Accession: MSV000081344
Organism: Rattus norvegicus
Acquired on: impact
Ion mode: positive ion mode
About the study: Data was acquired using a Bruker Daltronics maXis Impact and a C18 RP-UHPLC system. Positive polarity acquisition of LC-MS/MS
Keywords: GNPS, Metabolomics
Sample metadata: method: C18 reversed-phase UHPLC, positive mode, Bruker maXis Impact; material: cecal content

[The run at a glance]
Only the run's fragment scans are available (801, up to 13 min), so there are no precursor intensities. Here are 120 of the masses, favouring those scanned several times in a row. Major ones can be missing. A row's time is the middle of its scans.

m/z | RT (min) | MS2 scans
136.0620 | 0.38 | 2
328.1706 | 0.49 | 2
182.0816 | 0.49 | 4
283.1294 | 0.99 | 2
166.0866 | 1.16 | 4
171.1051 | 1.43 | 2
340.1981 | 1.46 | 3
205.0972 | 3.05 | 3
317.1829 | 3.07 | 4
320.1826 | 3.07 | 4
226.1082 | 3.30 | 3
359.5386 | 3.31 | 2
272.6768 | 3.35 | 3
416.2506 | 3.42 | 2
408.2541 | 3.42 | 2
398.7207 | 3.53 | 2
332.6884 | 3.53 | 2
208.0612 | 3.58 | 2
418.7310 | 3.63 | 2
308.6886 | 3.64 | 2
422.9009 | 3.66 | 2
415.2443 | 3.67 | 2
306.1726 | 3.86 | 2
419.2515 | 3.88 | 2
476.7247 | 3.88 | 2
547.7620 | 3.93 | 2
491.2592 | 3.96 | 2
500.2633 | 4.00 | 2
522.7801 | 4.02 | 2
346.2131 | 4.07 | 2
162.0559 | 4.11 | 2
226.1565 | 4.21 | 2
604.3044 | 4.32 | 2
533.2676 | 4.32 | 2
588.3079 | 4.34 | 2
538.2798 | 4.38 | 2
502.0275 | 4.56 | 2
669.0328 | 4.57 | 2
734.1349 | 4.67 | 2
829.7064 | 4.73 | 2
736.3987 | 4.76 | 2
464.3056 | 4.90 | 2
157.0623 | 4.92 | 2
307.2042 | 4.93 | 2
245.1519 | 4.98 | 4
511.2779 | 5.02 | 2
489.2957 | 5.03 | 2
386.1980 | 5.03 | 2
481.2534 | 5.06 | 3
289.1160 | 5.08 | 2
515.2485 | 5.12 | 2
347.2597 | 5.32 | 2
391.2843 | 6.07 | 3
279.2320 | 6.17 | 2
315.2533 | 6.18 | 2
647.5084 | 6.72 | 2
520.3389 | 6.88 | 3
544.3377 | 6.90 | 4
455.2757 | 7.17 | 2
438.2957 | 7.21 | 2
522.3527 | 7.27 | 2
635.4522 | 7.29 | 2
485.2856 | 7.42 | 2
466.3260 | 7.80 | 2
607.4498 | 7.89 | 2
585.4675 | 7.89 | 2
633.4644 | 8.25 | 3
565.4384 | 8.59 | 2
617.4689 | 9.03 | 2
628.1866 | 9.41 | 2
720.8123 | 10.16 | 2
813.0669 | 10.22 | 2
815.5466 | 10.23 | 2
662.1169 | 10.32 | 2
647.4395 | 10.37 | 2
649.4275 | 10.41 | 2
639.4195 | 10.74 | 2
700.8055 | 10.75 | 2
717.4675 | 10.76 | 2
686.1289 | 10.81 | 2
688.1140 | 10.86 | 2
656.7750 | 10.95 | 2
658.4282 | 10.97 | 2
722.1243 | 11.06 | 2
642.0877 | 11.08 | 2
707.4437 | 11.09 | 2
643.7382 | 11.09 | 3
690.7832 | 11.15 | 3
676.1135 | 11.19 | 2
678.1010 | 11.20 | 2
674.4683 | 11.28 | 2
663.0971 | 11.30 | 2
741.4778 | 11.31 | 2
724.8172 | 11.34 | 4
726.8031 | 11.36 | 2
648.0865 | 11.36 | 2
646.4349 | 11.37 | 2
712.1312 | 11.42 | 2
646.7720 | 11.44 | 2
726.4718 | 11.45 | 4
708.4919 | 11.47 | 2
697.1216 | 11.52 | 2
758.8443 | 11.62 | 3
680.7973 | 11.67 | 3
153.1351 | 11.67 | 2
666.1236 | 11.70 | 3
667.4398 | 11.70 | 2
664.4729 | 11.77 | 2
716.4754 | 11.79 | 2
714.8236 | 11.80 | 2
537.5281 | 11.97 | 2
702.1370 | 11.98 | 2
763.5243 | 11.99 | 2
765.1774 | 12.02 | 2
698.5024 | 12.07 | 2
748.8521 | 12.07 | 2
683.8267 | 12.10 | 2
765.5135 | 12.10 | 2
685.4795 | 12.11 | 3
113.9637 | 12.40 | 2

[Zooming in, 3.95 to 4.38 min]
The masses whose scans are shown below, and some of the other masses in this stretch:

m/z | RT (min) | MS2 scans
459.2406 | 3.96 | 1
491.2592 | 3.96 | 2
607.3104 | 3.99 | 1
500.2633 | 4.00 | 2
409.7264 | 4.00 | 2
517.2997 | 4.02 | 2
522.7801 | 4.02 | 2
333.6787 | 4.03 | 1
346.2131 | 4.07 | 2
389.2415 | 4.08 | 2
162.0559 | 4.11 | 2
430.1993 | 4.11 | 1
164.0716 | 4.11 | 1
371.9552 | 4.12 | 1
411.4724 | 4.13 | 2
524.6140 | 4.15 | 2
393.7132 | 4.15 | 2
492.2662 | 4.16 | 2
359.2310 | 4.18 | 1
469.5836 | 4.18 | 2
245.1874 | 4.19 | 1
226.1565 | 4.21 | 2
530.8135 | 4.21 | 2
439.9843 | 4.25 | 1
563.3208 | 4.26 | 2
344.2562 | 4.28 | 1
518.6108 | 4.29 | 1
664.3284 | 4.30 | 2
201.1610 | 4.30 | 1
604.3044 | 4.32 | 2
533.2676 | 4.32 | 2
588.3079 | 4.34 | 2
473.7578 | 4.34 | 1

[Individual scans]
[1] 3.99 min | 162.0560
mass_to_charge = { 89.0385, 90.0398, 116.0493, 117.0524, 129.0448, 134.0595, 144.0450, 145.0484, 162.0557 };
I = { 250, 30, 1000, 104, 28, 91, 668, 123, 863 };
Ion C9H8NO2+, likely [M+H]+ of C9H7NO2; structure open.
Peak assignments: 162.0557: C9H8NO2+ precursor | 144.0450: C9H6NO+ (H2O lost) | 134.0595: C8H8NO+ (CO lost) | 116.0493: C8H6N+ (CH2O2 lost) | 89.0385: C7H5+ (C2H3NO2 lost)

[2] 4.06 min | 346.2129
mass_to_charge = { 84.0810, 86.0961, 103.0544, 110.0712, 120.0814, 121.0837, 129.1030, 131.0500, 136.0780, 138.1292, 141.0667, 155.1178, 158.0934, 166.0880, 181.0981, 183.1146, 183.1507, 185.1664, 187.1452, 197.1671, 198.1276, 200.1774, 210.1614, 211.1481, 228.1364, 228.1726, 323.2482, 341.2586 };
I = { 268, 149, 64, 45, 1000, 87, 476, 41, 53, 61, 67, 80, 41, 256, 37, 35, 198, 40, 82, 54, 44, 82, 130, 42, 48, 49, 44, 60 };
Low-mass fragments fit 138.1292 C9H16N+, 86.0961 C5H12N+, 84.0810 C5H10N+. Formula candidates: C19H28N3O3+ 0.24. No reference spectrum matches.

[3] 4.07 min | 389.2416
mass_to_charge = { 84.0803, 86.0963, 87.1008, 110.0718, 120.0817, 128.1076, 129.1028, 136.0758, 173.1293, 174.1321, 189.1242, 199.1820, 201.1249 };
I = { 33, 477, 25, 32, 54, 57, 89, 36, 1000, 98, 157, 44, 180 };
Ion C17H33N4O6+, likely [M+H]+ of C17H32N4O6; structure open.
Peak assignments: 199.1820: C11H23N2O+ | 189.1242: C8H17N2O3+ | 173.1293: C8H17N2O2+ | 129.1028: C6H13N2O+ | 128.1076: C7H14NO+ | 120.0817: C8H10N+ | 86.0963: C5H12N+
Chance of each structure for C17H32N4O6 [M+H]+: 12% CC(C)CC(NC(=O)C(N)CO)C(=O)NC(CC(C)C)C(=O)NCC(=O)O (in silico) | 3% CCC(C)C(NC(=O)C(N)CO)C(=O)NC(CC(C)C)C(=O)NCC(=O)O (in silico) | 85% not listed

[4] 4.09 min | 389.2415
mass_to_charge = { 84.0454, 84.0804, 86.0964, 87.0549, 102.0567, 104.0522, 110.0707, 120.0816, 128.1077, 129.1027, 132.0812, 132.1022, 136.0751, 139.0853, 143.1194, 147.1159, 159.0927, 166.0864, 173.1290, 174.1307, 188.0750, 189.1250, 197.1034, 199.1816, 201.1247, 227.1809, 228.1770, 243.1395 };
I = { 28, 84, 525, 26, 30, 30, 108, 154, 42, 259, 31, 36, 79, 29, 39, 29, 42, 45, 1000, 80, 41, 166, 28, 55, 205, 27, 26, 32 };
Ion C17H33N4O6+, likely [M+H]+ of C17H32N4O6; structure open. Class: Polypeptides.
Peak assignments: 199.1816: C11H23N2O+ | 173.1290: C8H17N2O2+ | 166.0864: C9H12NO2+ | 159.0927: C10H11N2+ | 136.0751: C8H10NO+ | 129.1027: C6H13N2O+ | 128.1077: C7H14NO+ | 120.0816: C8H10N+ | 110.0707: C5H8N3+ | 86.0964: C5H12N+ | 84.0804: C5H10N+
Chance of each structure for C17H32N4O6 [M+H]+: 12% CC(C)CC(NC(=O)C(N)CO)C(=O)NC(CC(C)C)C(=O)NCC(=O)O (in silico) | 3% CCC(C)C(NC(=O)C(N)CO)C(=O)NC(CC(C)C)C(=O)NCC(=O)O (in silico) | 85% not listed

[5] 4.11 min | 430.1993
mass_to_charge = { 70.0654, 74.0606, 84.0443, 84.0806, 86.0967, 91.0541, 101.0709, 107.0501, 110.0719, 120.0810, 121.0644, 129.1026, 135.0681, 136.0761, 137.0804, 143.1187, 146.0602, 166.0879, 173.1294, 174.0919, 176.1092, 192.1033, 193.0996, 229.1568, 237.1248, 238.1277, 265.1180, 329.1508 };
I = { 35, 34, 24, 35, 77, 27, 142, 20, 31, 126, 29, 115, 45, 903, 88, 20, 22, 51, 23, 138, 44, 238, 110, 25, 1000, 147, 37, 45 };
Tentatively Thr-Tyr-Phe, CC(O)C(N)C(=O)NC(Cc1ccc(O)cc1)C(=O)NC(Cc1ccccc1)C(=O)O or a related isomer (C22H27N3O6, [M+H]+).
Peak assignments: 329.1508: C18H21N2O4+ | 193.0996: C15H13+ | 192.1033: C11H14NO2+ | 174.0919: C11H12NO+ | 166.0879: C9H12NO2+ | 136.0761: C8H10NO+ | 129.1026: C6H13N2O+ | 120.0810: C8H10N+ | 101.0709: C4H9N2O+ | 86.0967: C5H12N+

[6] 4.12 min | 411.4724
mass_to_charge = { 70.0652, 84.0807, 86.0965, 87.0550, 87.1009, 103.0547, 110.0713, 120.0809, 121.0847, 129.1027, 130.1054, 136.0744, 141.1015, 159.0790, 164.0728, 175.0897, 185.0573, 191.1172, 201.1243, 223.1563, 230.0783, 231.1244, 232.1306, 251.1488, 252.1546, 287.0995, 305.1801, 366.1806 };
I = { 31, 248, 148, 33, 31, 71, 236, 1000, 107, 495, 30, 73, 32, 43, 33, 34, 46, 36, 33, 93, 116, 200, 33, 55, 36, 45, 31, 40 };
Low-mass fragments fit 86.0965 C5H12N+, 84.0807 C5H10N+. No confident formula. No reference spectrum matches.

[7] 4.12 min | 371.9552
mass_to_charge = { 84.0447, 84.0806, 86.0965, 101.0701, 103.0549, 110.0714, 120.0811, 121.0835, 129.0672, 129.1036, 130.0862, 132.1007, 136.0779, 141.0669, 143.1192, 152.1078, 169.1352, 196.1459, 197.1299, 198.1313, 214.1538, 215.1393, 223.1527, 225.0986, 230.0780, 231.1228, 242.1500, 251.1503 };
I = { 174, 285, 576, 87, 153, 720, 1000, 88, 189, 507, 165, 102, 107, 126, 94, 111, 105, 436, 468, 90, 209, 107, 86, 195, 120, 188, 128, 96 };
Low-mass fragments fit 169.1352 C9H17N2O+, 129.1036 C6H13N2O+, 101.0701 C4H9N2O+, 86.0965 C5H12N+, 84.0806 C5H10N+. No confident formula. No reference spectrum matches.

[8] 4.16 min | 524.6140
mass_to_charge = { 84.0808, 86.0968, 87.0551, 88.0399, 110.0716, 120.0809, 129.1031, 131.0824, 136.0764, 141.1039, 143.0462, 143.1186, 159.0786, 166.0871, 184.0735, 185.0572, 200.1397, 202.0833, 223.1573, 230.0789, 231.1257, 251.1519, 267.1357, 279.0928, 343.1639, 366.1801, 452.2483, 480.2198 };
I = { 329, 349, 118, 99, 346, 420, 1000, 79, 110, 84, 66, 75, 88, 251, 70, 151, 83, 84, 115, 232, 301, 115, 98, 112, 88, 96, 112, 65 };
Low-mass fragments fit 141.1039 C7H13N2O+, 88.0399 C3H6NO2+, 87.0551 C3H7N2O+, 86.0968 C5H12N+, 84.0808 C5H10N+. No confident formula. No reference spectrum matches.

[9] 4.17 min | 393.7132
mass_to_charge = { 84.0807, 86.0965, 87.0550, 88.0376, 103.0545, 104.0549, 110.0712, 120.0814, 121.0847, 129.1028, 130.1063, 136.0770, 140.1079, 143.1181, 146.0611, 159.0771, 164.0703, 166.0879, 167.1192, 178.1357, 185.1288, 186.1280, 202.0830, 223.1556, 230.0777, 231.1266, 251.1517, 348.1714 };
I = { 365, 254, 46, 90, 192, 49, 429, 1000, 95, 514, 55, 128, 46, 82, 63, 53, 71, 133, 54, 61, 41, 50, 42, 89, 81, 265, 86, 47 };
Low-mass fragments fit 88.0376 C3H6NO2+, 86.0965 C5H12N+, 84.0807 C5H10N+. No confident formula. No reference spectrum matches.

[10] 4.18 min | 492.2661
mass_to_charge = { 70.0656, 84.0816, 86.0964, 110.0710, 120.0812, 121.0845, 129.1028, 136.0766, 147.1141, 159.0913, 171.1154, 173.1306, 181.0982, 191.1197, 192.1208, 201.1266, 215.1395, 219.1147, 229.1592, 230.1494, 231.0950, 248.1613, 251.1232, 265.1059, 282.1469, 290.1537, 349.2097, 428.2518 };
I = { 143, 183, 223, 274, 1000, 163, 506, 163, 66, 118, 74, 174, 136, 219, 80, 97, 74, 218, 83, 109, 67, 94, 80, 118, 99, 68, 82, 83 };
Low-mass fragments fit 86.0964 C5H12N+, 84.0816 C5H10N+, 70.0656 C4H8N+. No confident formula. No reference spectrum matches.

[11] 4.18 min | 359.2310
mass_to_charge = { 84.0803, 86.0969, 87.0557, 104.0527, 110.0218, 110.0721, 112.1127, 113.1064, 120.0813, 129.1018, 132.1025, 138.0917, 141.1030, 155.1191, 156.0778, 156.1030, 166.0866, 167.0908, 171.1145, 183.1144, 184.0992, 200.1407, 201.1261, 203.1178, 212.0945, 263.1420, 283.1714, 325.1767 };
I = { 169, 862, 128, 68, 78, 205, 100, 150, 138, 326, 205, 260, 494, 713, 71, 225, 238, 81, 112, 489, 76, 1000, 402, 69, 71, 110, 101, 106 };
Ion C16H31N4O5+, likely [M+H]+ of C16H30N4O5; structure open.
Peak assignments: 201.1261: C14H17O+ | 166.0866: C9H12NO2+ | 156.1030: C8H14NO2+ | 155.1191: C8H15N2O+ | 141.1030: C7H13N2O+ | 138.0917: C8H12NO+ | 132.1025: C6H14NO2+ | 129.1018: C6H13N2O+ | 120.0813: C8H10N+ | 113.1064: C6H13N2+ | 112.1127: C7H14N+ | 110.0721: C5H8N3+ | 87.0557: C3H7N2O+ | 86.0969: C5H12N+ | 84.0803: C5H10N+

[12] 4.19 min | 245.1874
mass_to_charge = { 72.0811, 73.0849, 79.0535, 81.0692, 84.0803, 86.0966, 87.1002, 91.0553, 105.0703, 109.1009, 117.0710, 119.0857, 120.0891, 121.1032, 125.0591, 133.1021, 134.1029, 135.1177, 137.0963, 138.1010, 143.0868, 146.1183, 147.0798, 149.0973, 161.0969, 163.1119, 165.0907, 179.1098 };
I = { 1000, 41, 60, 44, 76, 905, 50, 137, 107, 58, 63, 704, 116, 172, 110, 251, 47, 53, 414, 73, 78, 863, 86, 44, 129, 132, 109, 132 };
Low-mass fragments fit 135.1177 C10H15+, 86.0966 C5H12N+, 84.0803 C5H10N+, 72.0811 C4H10N+. Formula candidates: C12H25N2O3+ 0.14. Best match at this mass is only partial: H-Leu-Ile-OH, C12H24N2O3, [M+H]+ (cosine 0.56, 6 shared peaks).

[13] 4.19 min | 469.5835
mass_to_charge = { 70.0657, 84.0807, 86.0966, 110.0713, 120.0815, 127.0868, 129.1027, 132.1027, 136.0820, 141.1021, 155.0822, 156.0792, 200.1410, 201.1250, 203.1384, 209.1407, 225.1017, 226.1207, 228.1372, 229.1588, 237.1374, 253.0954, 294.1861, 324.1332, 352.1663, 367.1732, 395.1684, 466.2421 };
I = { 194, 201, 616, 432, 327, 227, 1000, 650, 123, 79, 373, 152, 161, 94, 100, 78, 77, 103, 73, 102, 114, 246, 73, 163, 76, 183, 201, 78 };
Low-mass fragments fit 86.0966 C5H12N+, 84.0807 C5H10N+, 70.0657 C4H8N+. No confident formula. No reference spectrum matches.

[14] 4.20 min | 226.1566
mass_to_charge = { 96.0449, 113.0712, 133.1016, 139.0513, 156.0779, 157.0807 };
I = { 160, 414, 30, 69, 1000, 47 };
Ion C11H20N3O2+, likely [M+H]+ of C11H19N3O2; structure open.
Peak assignments: 156.0779: C6H10N3O2+ (C5H10 lost) | 139.0513: C6H7N2O2+ (C5H13N lost) | 113.0712: C5H9N2O+ | 96.0449: C5H6NO+
Chance of each structure for C11H19N3O2 [M+H]+: 38% CCCC(C)C1(CC)C(=N)NC(O)=NC1=O | 62% not listed

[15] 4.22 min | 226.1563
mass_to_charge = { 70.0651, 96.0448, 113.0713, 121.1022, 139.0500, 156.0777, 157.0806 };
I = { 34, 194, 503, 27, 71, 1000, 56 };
Ion C11H20N3O2+, likely [M+H]+ of C11H19N3O2; structure open.
Peak assignments: 156.0777: C6H10N3O2+ (C5H10 lost) | 139.0500: C6H7N2O2+ (C5H13N lost) | 113.0713: C5H9N2O+ | 96.0448: C5H6NO+
Chance of each structure for C11H19N3O2 [M+H]+: 38% CCCC(C)C1(CC)C(=N)NC(O)=NC1=O | 62% not listed

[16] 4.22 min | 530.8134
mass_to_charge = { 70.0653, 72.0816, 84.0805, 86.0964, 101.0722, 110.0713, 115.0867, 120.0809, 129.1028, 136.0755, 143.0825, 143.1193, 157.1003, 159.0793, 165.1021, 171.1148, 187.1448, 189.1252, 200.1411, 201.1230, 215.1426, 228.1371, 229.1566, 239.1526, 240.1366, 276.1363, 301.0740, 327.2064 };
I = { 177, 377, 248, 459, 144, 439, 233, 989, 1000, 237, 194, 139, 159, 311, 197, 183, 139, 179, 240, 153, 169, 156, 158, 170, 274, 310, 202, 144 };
Low-mass fragments fit 143.1193 C7H15N2O+, 115.0867 C5H11N2O+, 101.0722 C4H9N2O+, 86.0964 C5H12N+, 84.0805 C5H10N+, 72.0816 C4H10N+, 70.0653 C4H8N+. No confident formula. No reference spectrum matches.

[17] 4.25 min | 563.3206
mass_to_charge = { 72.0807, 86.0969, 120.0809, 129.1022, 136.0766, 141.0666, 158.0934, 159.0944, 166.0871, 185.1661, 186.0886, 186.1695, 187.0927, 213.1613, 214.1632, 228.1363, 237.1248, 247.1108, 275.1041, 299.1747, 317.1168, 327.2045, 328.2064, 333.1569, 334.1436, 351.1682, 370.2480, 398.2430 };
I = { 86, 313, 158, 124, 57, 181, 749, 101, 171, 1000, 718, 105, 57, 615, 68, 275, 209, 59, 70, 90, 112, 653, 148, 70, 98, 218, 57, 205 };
Ion C27H43N6O7+, likely [M+H]+ of C27H42N6O7; structure open.
Peak assignments: 351.1682: C16H23N4O5+ | 333.1569: C16H21N4O4+ | 317.1168: C10H17N6O6+ | 299.1747: C18H23N2O2+ | 247.1108: C18H15O+ | 185.1661: C10H21N2O+ | 166.0871: C9H12NO2+ | 141.0666: C6H9N2O2+ | 136.0766: C8H10NO+ | 129.1022: C6H13N2O+ | 120.0809: C8H10N+ | 86.0969: C5H12N+ | 72.0807: C4H10N+

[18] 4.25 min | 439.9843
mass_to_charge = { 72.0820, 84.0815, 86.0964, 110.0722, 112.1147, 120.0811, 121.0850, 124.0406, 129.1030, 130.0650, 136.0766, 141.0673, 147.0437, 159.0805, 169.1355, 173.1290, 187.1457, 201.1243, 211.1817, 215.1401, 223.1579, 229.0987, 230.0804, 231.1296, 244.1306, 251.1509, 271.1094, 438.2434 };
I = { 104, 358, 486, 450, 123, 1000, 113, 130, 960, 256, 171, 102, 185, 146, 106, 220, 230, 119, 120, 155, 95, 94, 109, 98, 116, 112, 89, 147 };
Low-mass fragments fit 120.0811 C8H10N+, 86.0964 C5H12N+, 84.0815 C5H10N+, 72.0820 C4H10N+. No confident formula. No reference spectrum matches.

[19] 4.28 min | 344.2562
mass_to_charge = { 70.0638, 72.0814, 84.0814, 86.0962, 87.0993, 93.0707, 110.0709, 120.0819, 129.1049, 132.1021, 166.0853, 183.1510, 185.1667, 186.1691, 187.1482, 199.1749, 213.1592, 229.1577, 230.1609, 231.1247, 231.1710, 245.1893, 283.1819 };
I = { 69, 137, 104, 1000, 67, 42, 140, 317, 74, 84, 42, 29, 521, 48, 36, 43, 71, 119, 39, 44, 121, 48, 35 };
Ion C17H34N3O4+, likely [M+H]+ of C17H33N3O4; structure open.
Peak assignments: 231.1710: C11H23N2O3+ | 229.1577: C16H21O+ | 213.1592: C11H21N2O2+ | 185.1667: C10H21N2O+ | 166.0853: C9H12NO2+ | 132.1021: C6H14NO2+ | 120.0819: C8H10N+ | 110.0709: C5H8N3+ | 93.0707: C7H9+ | 86.0962: C5H12N+ | 84.0814: C5H10N+ | 72.0814: C4H10N+ | 70.0638: C4H8N+

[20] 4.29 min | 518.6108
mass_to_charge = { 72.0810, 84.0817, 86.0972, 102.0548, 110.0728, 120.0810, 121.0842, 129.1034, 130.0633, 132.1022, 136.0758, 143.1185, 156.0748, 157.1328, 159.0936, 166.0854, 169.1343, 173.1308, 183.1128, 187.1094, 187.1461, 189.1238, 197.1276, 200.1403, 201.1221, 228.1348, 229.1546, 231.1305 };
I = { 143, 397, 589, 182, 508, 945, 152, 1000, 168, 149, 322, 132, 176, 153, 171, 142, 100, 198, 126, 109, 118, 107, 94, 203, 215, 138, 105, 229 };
Low-mass fragments fit 102.0548 C4H8NO2+, 86.0972 C5H12N+, 84.0817 C5H10N+, 72.0810 C4H10N+. No confident formula. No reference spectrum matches.

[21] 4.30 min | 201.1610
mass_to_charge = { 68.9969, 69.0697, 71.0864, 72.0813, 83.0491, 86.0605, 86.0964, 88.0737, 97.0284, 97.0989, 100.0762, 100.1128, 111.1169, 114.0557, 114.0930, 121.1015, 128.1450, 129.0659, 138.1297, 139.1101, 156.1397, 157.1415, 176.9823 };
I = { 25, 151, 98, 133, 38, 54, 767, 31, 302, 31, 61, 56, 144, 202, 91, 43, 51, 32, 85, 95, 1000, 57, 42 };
The ion is C10H21N2O2+.
Peak assignments: 156.1397: C9H18NO+ (CH3NO lost) | 139.1101: C9H15O+ (CH6N2O lost) | 128.1450: C8H18N+ (C2H3NO2 lost) | 121.1015: C9H13+ | 114.0930: C6H12NO+ (C4H9NO lost) | 114.0557: C5H8NO2+ (C5H13N lost) | 111.1169: C8H15+ (C2H6N2O2 lost) | 100.1128: C6H14N+ | 100.0762: C5H10NO+ | 97.0284: C5H5O2+ | 86.0964: C5H12N+ | 86.0605: C4H8NO+ | 72.0813: C4H10N+ | 71.0864: C5H11+ | 69.0697: C5H9+

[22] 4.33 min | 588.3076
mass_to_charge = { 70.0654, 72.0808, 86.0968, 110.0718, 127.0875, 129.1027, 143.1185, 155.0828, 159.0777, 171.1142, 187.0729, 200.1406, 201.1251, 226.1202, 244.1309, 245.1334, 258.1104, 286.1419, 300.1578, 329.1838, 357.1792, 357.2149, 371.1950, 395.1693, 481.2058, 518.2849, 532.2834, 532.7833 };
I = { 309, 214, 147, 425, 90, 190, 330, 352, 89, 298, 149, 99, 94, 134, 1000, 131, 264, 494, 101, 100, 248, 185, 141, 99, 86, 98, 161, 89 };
Low-mass fragments fit 86.0968 C5H12N+, 72.0808 C4H10N+, 70.0654 C4H8N+. No confident formula. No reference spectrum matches.

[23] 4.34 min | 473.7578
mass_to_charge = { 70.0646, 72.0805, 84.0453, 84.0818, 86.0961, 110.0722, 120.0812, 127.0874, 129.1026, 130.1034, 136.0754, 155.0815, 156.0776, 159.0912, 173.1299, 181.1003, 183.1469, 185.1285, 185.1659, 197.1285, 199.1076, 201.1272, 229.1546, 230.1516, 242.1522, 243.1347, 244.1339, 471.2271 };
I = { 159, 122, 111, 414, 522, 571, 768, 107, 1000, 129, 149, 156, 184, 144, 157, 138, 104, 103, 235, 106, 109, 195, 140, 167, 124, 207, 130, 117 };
Low-mass fragments fit 86.0961 C5H12N+, 84.0818 C5H10N+, 84.0453 C4H6NO+, 72.0805 C4H10N+, 70.0646 C4H8N+. No confident formula. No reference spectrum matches.

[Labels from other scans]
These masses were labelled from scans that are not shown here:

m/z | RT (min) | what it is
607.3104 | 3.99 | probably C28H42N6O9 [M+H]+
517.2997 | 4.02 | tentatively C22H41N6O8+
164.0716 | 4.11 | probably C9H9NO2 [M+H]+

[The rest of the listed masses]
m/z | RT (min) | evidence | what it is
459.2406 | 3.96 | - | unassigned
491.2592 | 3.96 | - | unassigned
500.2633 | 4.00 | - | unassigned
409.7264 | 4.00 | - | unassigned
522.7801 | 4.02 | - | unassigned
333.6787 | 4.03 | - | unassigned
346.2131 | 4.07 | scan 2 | unassigned
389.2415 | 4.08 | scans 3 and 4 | probably C17H32N4O6 [M+H]+
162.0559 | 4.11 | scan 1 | probably C9H7NO2 [M+H]+
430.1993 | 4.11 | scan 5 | tentatively Thr-Tyr-Phe or an isomer, C22H27N3O6 [M+H]+
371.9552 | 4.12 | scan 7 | unassigned
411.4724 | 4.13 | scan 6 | unassigned
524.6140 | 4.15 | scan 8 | unassigned
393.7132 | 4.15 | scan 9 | unassigned
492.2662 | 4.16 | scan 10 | unassigned
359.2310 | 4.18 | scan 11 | probably C16H30N4O5 [M+H]+
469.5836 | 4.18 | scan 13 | unassigned
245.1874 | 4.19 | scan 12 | unassigned
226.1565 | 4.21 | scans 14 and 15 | probably C11H19N3O2 [M+H]+
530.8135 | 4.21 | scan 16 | unassigned
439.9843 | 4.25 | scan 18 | unassigned
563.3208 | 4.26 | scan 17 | probably C27H42N6O7 [M+H]+
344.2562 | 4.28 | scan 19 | probably C17H33N3O4 [M+H]+
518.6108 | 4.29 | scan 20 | unassigned
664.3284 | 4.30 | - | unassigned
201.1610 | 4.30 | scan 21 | C10H21N2O2+
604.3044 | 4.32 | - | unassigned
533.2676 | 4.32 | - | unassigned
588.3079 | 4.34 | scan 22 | unassigned
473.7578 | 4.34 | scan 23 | unassigned